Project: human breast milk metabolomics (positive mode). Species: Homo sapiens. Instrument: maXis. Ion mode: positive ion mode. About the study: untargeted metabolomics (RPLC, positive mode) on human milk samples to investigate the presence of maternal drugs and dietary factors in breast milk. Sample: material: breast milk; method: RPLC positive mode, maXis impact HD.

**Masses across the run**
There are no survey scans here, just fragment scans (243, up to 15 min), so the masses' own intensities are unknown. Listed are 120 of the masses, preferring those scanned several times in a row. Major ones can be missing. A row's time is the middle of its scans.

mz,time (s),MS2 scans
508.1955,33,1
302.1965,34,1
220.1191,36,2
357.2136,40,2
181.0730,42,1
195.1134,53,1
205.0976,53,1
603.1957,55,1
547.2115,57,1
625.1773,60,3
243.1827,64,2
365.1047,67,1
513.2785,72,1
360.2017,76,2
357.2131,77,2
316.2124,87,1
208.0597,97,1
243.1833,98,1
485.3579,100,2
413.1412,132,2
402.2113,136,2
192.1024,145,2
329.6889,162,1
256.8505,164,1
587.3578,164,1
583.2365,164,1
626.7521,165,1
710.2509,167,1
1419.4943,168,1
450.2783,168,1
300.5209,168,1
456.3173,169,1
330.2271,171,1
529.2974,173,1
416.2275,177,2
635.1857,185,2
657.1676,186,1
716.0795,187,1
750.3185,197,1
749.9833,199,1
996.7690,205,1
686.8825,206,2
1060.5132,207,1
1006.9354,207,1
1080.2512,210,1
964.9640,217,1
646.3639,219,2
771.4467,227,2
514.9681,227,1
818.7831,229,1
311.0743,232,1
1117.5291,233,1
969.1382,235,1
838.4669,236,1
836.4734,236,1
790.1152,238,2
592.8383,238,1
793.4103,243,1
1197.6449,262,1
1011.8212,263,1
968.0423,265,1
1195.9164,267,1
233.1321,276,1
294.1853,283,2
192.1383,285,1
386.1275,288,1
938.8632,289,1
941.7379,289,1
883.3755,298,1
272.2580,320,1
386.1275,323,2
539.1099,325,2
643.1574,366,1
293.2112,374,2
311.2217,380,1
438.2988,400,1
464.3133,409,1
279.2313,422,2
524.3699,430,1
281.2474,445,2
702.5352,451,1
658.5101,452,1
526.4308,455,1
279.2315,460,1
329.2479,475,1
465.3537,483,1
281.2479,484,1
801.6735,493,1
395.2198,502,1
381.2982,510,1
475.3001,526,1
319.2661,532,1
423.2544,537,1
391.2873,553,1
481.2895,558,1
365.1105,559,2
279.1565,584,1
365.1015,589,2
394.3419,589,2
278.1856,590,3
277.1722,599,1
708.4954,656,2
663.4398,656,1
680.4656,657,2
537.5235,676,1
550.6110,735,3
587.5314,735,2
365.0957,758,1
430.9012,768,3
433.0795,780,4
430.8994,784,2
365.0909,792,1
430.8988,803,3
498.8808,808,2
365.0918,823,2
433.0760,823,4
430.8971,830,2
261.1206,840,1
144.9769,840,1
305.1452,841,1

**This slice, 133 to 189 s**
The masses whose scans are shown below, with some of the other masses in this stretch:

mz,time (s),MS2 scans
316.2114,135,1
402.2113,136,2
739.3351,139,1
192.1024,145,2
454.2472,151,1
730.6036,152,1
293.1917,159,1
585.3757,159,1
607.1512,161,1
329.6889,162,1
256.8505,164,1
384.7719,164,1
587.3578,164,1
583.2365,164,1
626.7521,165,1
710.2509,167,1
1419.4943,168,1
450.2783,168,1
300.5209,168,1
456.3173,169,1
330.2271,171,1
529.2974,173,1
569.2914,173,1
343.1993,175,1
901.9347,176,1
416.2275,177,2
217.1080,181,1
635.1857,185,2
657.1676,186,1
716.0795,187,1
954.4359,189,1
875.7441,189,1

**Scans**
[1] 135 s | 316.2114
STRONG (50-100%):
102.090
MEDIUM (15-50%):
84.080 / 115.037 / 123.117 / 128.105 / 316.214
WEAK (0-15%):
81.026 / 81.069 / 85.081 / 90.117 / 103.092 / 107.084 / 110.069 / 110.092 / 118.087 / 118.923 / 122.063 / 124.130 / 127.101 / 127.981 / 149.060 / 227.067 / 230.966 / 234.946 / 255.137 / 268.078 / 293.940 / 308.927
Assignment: Likely formula C16H29NO5 ([M+H]+, ion C16H30NO5+). A better scan would help confirm this.
Fragment ions:
- 81.069: C6H9+
- 84.080: C5H10N+
- 102.090: C5H12NO+
- 107.084: C8H11+
- 118.087: C5H12NO2+
- 123.117: C9H15+
- 149.060: C9H9O2+
- 316.214: C16H30NO5+ precursor
Structure candidates for C16H29NO5 [M+H]+, most likely first:
- COC(=O)CCC(=O)OCCN1C(C)(C)CC(O)CC1(C)C 9%
- CC1(C)CC(OC(=O)CCCC(=O)O)CC(C)(C)N1CCO (in silico) 3%
- something else 88%

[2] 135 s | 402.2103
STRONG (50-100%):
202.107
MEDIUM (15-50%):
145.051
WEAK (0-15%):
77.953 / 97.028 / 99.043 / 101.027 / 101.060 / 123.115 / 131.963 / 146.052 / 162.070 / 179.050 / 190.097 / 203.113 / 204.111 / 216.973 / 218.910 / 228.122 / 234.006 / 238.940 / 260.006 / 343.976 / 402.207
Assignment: Likely formula C19H31NO8 ([M+H]+, ion C19H32NO8+). Likely class: Carboxylic acids and derivatives. A better scan would help confirm this.
Fragment ions:
- 97.028: C5H5O2+
- 99.043: C5H7O2+
- 101.060: C5H9O2+
- 145.051: C6H9O4+
- 179.050: C13H7O+
- 202.107: C9H16NO4+
- 228.122: C11H18NO4+
Structure candidates for C19H31NO8 [M+H]+, most likely first:
- CC1(C)CC(OC(=O)CCC(=O)O)CC(C)(C)N1CCOC(=O)CCC(=O)O (in silico) 20%
- something else 80%

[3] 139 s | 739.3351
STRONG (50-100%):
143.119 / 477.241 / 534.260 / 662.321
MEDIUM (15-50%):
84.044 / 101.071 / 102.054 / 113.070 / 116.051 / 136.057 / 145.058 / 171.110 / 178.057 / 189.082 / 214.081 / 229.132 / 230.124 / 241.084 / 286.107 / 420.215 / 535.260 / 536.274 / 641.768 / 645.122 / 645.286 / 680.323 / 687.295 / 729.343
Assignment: Fragments with one fitting formula: 116.051 C8H6N+, 102.054 C4H8NO2+, 101.071 C4H9N2O+.

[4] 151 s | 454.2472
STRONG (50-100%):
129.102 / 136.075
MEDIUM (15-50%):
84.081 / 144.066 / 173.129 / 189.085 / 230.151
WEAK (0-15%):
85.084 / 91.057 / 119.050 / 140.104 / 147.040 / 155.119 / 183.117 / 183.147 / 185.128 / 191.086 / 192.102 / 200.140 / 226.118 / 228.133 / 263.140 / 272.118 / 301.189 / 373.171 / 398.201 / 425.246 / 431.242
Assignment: Fragments with one fitting formula: 84.081 C5H10N+. Possible markers: 84.081 (lysine or pipecolate immonium).

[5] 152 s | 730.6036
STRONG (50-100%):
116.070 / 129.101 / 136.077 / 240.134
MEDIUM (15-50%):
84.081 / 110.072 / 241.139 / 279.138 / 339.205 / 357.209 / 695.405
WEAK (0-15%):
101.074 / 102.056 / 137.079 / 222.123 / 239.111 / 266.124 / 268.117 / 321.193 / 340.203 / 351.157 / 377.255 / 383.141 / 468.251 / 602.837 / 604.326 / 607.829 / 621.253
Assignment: Fragments with one fitting formula: 116.070 C5H10NO2+, 102.056 C4H8NO2+, 84.081 C5H10N+. Possible markers: 84.081 (lysine or pipecolate immonium).

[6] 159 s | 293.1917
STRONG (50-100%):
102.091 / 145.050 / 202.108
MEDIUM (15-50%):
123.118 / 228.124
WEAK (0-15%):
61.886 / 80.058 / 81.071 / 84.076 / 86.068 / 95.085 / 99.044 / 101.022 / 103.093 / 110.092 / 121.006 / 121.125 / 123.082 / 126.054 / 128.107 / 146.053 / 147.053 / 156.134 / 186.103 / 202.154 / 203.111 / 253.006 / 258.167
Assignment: Fragments with one fitting formula: 123.118 C9H15+, 81.071 C6H9+.

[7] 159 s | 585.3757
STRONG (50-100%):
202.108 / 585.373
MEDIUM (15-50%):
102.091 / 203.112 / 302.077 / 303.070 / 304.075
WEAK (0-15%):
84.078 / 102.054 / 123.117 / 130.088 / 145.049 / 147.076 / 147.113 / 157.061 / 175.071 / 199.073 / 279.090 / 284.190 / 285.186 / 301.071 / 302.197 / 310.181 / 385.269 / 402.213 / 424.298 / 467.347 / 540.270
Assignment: Ion formula probably C30H53N2O9+. A better scan would help confirm this.
Fragment ions:
- 102.054: C4H8NO2+
- 102.091: C5H12NO+
- 123.117: C9H15+
- 130.088: C6H12NO2+
- 145.049: C6H9O4+
- 147.076: C5H11N2O3+
- 147.113: C6H15N2O2+
- 157.061: C6H9N2O3+
- 175.071: C6H11N2O4+
- 199.073: C8H11N2O4+
- 202.108: C9H16NO4+
- 285.186: C19H25O2+
- 301.071: C16H13O6+
- 302.197: C15H28NO5+
- 303.070: C12H15O9+
- 310.181: C20H24NO2+
- 385.269: C20H37N2O5+
- 402.213: C19H32NO8+
- 467.347: C26H47N2O5+
- 585.373: C30H53N2O9+ precursor

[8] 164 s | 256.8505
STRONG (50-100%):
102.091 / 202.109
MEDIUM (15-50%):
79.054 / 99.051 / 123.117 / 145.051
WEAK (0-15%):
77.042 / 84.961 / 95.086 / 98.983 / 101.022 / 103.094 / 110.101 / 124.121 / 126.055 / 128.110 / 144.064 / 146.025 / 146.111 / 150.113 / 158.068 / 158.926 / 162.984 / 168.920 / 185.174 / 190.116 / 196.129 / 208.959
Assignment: No annotation.

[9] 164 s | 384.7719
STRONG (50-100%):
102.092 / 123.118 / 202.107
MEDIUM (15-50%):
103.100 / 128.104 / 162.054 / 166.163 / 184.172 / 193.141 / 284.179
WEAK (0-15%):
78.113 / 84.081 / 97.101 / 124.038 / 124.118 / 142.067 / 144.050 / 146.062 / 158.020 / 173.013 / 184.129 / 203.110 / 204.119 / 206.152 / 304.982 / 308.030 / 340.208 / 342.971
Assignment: Fragments with one fitting formula: 123.118 C9H15+, 103.100 C3H11N4+, 97.101 C7H13+, 84.081 C5H10N+.

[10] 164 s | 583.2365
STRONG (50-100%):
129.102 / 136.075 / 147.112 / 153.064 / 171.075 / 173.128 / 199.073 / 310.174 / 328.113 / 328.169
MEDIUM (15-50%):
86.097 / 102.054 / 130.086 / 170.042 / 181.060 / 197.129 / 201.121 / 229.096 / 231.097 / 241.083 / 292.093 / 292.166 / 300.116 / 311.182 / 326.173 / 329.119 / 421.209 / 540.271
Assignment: Fragments with one fitting formula: 147.112 C6H15N2O2+, 102.054 C4H8NO2+, 86.097 C5H12N+. Possible markers: 86.097 (leucine or isoleucine immonium).

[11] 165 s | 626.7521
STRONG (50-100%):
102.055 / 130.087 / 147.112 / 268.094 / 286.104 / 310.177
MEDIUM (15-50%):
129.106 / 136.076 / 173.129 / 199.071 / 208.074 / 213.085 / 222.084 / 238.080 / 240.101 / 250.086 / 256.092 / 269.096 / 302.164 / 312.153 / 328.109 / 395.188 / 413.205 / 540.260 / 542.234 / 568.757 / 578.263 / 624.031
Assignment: Fragments with one fitting formula: 147.112 C6H15N2O2+, 102.055 C4H8NO2+.

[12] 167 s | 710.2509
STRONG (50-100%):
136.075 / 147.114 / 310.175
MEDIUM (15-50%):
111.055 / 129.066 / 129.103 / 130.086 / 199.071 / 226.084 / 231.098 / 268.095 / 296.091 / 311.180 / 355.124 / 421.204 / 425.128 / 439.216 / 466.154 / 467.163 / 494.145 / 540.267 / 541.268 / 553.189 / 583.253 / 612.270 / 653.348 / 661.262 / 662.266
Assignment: Losses from the precursor: H3PO4 to 612.270.

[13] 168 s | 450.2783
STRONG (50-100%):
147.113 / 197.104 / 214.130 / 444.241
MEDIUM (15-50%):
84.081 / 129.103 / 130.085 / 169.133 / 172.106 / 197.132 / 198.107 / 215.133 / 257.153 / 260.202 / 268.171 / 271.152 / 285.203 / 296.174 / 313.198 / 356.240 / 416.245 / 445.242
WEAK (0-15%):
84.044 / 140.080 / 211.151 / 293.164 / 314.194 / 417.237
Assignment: Fragments with one fitting formula: 84.081 C5H10N+. Possible markers: 84.081 (lysine or pipecolate immonium).

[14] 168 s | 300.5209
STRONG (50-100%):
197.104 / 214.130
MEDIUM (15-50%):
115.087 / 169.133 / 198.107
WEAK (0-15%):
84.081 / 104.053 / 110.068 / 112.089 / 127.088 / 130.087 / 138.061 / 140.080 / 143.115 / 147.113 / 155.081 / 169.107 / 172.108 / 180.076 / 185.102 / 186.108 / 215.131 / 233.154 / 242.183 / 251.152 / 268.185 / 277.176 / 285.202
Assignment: Fragments with one fitting formula: 84.081 C5H10N+.

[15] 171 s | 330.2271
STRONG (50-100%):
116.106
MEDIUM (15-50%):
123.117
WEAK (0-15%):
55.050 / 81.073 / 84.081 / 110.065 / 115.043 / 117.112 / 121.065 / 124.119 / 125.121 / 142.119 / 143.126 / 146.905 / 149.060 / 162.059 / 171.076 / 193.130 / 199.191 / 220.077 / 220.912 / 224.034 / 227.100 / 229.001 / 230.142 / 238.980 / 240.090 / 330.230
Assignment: Likely formula C17H31NO5 ([M+H]+, ion C17H32NO5+). Likely class: Fatty Acyls. A better scan would help confirm this.
Fragment ions:
- 84.081: C5H10N+
- 116.106: C6H14NO+
- 121.065: C8H9O+
- 123.117: C9H15+
- 149.060: C9H9O2+
- 330.230: C17H32NO5+ precursor
Structure candidates for C17H31NO5 [M+H]+, most likely first:
- COCCN1C(C)(C)CC(OC(=O)CCCC(=O)O)CC1(C)C (in silico) 8%
- COCCN1C(C)(C)CC(OC(=O)CCC(=O)OC)CC1(C)C (in silico) 6%
- something else 86%

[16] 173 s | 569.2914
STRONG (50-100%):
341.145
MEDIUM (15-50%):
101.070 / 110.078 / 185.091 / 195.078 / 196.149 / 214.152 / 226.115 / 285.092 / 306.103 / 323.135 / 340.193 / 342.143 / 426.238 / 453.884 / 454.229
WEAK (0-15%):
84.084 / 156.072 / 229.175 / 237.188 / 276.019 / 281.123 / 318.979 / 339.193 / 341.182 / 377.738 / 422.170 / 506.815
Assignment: Likely formula C25H40N6O9 ([M+H]+, ion C25H41N6O9+). A better scan would help confirm this.
Fragment ions:
- 101.070: C4H9N2O+
- 195.078: C9H11N2O3+
- 226.115: C5H16N5O5+
- 340.193: C21H26NO3+
- 342.143: C13H20N5O6+
- 454.229: C20H32N5O7+
Structure candidates for C25H40N6O9 [M+H]+, most likely first:
- CCC(C)C(NC(=O)C(CCC(N)=O)NC(=O)C1CCCN1C(=O)C(N)CC(=O)O)C(=O)N1CCCC1C(=O)O (in silico) 10%
- CC(C)CC(NC(=O)C(CCC(N)=O)NC(=O)C1CCCN1C(=O)C(N)CC(=O)O)C(=O)N1CCCC1C(=O)O (in silico) 7%
- something else 83%

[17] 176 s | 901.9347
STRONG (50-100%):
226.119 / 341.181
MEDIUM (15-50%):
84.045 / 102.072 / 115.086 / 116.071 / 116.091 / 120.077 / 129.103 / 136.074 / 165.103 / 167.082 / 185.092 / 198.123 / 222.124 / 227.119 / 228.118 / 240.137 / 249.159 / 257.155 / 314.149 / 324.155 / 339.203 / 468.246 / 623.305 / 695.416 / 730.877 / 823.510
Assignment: Fragments with one fitting formula: 116.071 C5H10NO2+, 115.086 C5H11N2O+, 84.045 C4H6NO+. Possible markers: 84.045 (glutamate or glutamine fragment).

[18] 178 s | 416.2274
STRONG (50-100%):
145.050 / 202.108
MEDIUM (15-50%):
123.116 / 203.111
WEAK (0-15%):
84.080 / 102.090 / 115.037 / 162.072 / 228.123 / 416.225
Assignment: Likely formula C20H33NO8 ([M+H]+, ion C20H34NO8+).
Fragment ions:
- 84.080: C5H10N+
- 102.090: C5H12NO+
- 123.116: C9H15+
- 145.050: C6H9O4+
- 202.108: C9H16NO4+
- 228.123: C11H18NO4+
- 416.225: C20H34NO8+ precursor
Structure candidates for C20H33NO8 [M+H]+, most likely first:
- COC(=O)CCC(=O)OC1CC(C)(C)N(CCOC(=O)CCC(=O)O)C(C)(C)C1 (in silico) 18%
- something else 82%

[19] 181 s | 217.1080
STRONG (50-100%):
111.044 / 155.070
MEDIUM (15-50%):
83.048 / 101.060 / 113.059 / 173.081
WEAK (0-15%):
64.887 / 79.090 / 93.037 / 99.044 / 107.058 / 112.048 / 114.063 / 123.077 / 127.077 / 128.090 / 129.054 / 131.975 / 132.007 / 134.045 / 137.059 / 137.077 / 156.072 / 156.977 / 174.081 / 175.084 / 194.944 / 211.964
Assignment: Tentatively Lactone G (AA-DEG), O=C1CCCCC(=O)OCCOCCO1 or a related isomer (C10H16O5, [M+H]+).
Fragment ions:
- 83.048: C5H7O+
- 99.044: C5H7O2+
- 101.060: C5H9O2+
- 111.044: C6H7O2+
- 113.059: C6H9O2+
- 127.077: C7H11O2+ loss of C3H6O3
- 129.054: C6H9O3+ loss of C4H8O2
- 137.059: C8H9O2+
- 155.070: C8H11O3+ loss of C2H6O2
- 173.081: C8H13O4+ loss of C2H4O
Structure candidates, most likely first:
- Lactone G (AA-DEG), O=C1CCCCC(=O)OCCOCCO1 as [M+H]+ 31%
- bis(2-hydroxyethyl) hexanedioate, O=C(CCCCC(=O)OCCO)OCCO as [M+H-H2O]+ 21%
- something else 48%

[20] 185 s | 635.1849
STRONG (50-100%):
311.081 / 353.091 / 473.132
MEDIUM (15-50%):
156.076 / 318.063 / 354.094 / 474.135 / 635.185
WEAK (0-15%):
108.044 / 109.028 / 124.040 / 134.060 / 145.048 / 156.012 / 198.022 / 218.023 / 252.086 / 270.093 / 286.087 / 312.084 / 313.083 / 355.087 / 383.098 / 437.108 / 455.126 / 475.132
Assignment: Likely COc1cc(NS(=O)(=O)c2ccc(NC3OC(CO)C(OC4OC(CO)C(O)C(O)C4O)C(O)C3O)cc2)nc(OC)n1 or a close isomer (C24H34N4O14S, [M+H]+).
Fragment ions:
- 109.028: C6H5O2+
- 124.040: C6H6NO2+
- 134.060: C8H8NO+
- 156.012: C6H6NO2S+
- 156.076: C6H10N3O2+
- 198.022: C8H8NO3S+
- 635.185: C24H35N4O14S+ precursor

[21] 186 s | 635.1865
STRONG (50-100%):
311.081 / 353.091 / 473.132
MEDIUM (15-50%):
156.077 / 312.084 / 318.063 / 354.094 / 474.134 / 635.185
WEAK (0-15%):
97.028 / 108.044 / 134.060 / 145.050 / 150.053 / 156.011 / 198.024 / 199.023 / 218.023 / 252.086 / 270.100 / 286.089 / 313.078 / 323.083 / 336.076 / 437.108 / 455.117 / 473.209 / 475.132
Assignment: Likely COc1cc(NS(=O)(=O)c2ccc(NC3OC(CO)C(OC4OC(CO)C(O)C(O)C4O)C(O)C3O)cc2)nc(OC)n1 or a close isomer (C24H34N4O14S, [M+H]+).
Fragment ions:
- 134.060: C8H8NO+
- 156.011: C6H6NO2S+
- 156.077: C6H10N3O2+
- 635.185: C24H35N4O14S+ precursor

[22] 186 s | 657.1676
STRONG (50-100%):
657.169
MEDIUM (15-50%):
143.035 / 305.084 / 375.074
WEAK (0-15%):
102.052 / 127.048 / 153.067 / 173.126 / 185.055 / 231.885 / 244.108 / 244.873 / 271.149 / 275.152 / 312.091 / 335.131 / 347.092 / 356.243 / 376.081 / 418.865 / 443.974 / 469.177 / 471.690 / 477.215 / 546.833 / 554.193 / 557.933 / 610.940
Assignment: Appears at about the same time as scan 20, and together they fit one molecule, C24H34N4O14S, as [M+H]+ there and [M+Na]+ here. Tentatively COc1cc(NS(=O)(=O)c2ccc(NC3OC(CO)C(OC4OC(CO)C(O)C(O)C4O)C(O)C3O)cc2)nc(OC)n1 or a related isomer (C24H34N4O14S, [M+Na]+). This ion alone may not settle the call.
Fragment ions:
- 127.048: C3H8N2NaO2+
- 554.193: C22H33N3NaO12+
- 657.169: C24H34N4NaO14S+ precursor

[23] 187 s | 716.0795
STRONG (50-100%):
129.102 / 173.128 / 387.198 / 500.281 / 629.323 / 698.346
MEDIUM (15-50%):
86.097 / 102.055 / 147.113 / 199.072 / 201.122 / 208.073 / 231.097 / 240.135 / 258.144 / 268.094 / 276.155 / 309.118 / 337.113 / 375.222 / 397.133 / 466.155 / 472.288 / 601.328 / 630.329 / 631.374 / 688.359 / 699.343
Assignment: Fragments with one fitting formula: 102.055 C4H8NO2+, 86.097 C5H12N+. Possible markers: 86.097 (leucine or isoleucine immonium).

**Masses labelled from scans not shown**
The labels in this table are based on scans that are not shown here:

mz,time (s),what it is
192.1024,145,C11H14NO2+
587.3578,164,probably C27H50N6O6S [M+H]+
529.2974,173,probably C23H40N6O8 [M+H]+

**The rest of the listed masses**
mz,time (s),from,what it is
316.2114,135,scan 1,probably C16H29NO5 [M+H]+
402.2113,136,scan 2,probably C19H31NO8 [M+H]+
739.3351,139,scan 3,unassigned
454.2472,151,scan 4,unassigned
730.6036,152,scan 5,unassigned
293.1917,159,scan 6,unassigned
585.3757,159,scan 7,tentatively C30H53N2O9+
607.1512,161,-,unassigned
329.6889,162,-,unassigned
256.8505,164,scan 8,unassigned
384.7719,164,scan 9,unassigned
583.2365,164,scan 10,unassigned
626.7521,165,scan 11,unassigned
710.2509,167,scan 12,unassigned
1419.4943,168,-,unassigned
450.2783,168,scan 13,unassigned
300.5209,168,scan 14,unassigned
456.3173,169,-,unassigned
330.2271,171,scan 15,probably C17H31NO5 [M+H]+
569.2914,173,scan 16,probably C25H40N6O9 [M+H]+
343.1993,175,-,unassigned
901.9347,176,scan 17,unassigned
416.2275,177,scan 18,probably C20H33NO8 [M+H]+
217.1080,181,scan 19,"tentatively Lactone G (AA-DEG) or an isomer, C10H16O5 [M+H]+, usually a lab contaminant"
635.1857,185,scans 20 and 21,"likely COc1cc(NS(=O)(=O)c2ccc(NC3OC(CO)C(OC4OC(CO)C(O)C(O)C4O)C(O)C3O)cc2)nc(OC)n1 or an isomer, C24H34N4O14S [M+H]+"
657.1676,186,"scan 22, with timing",probably [M+Na]+ of the molecule that gives 635.1857 (C24H34N4O14S)
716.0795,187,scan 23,unassigned
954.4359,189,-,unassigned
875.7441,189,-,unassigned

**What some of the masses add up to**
- At 185 s, 2 masses probably come from one molecule, likely COc1cc(NS(=O)(=O)c2ccc(NC3OC(CO)C(OC4OC(CO)C(O)C(O)C4O)C(O)C3O)cc2)nc(OC)n1 or an isomer (C24H34N4O14S): 635.1857 [M+H]+ and 657.1676 [M+Na]+.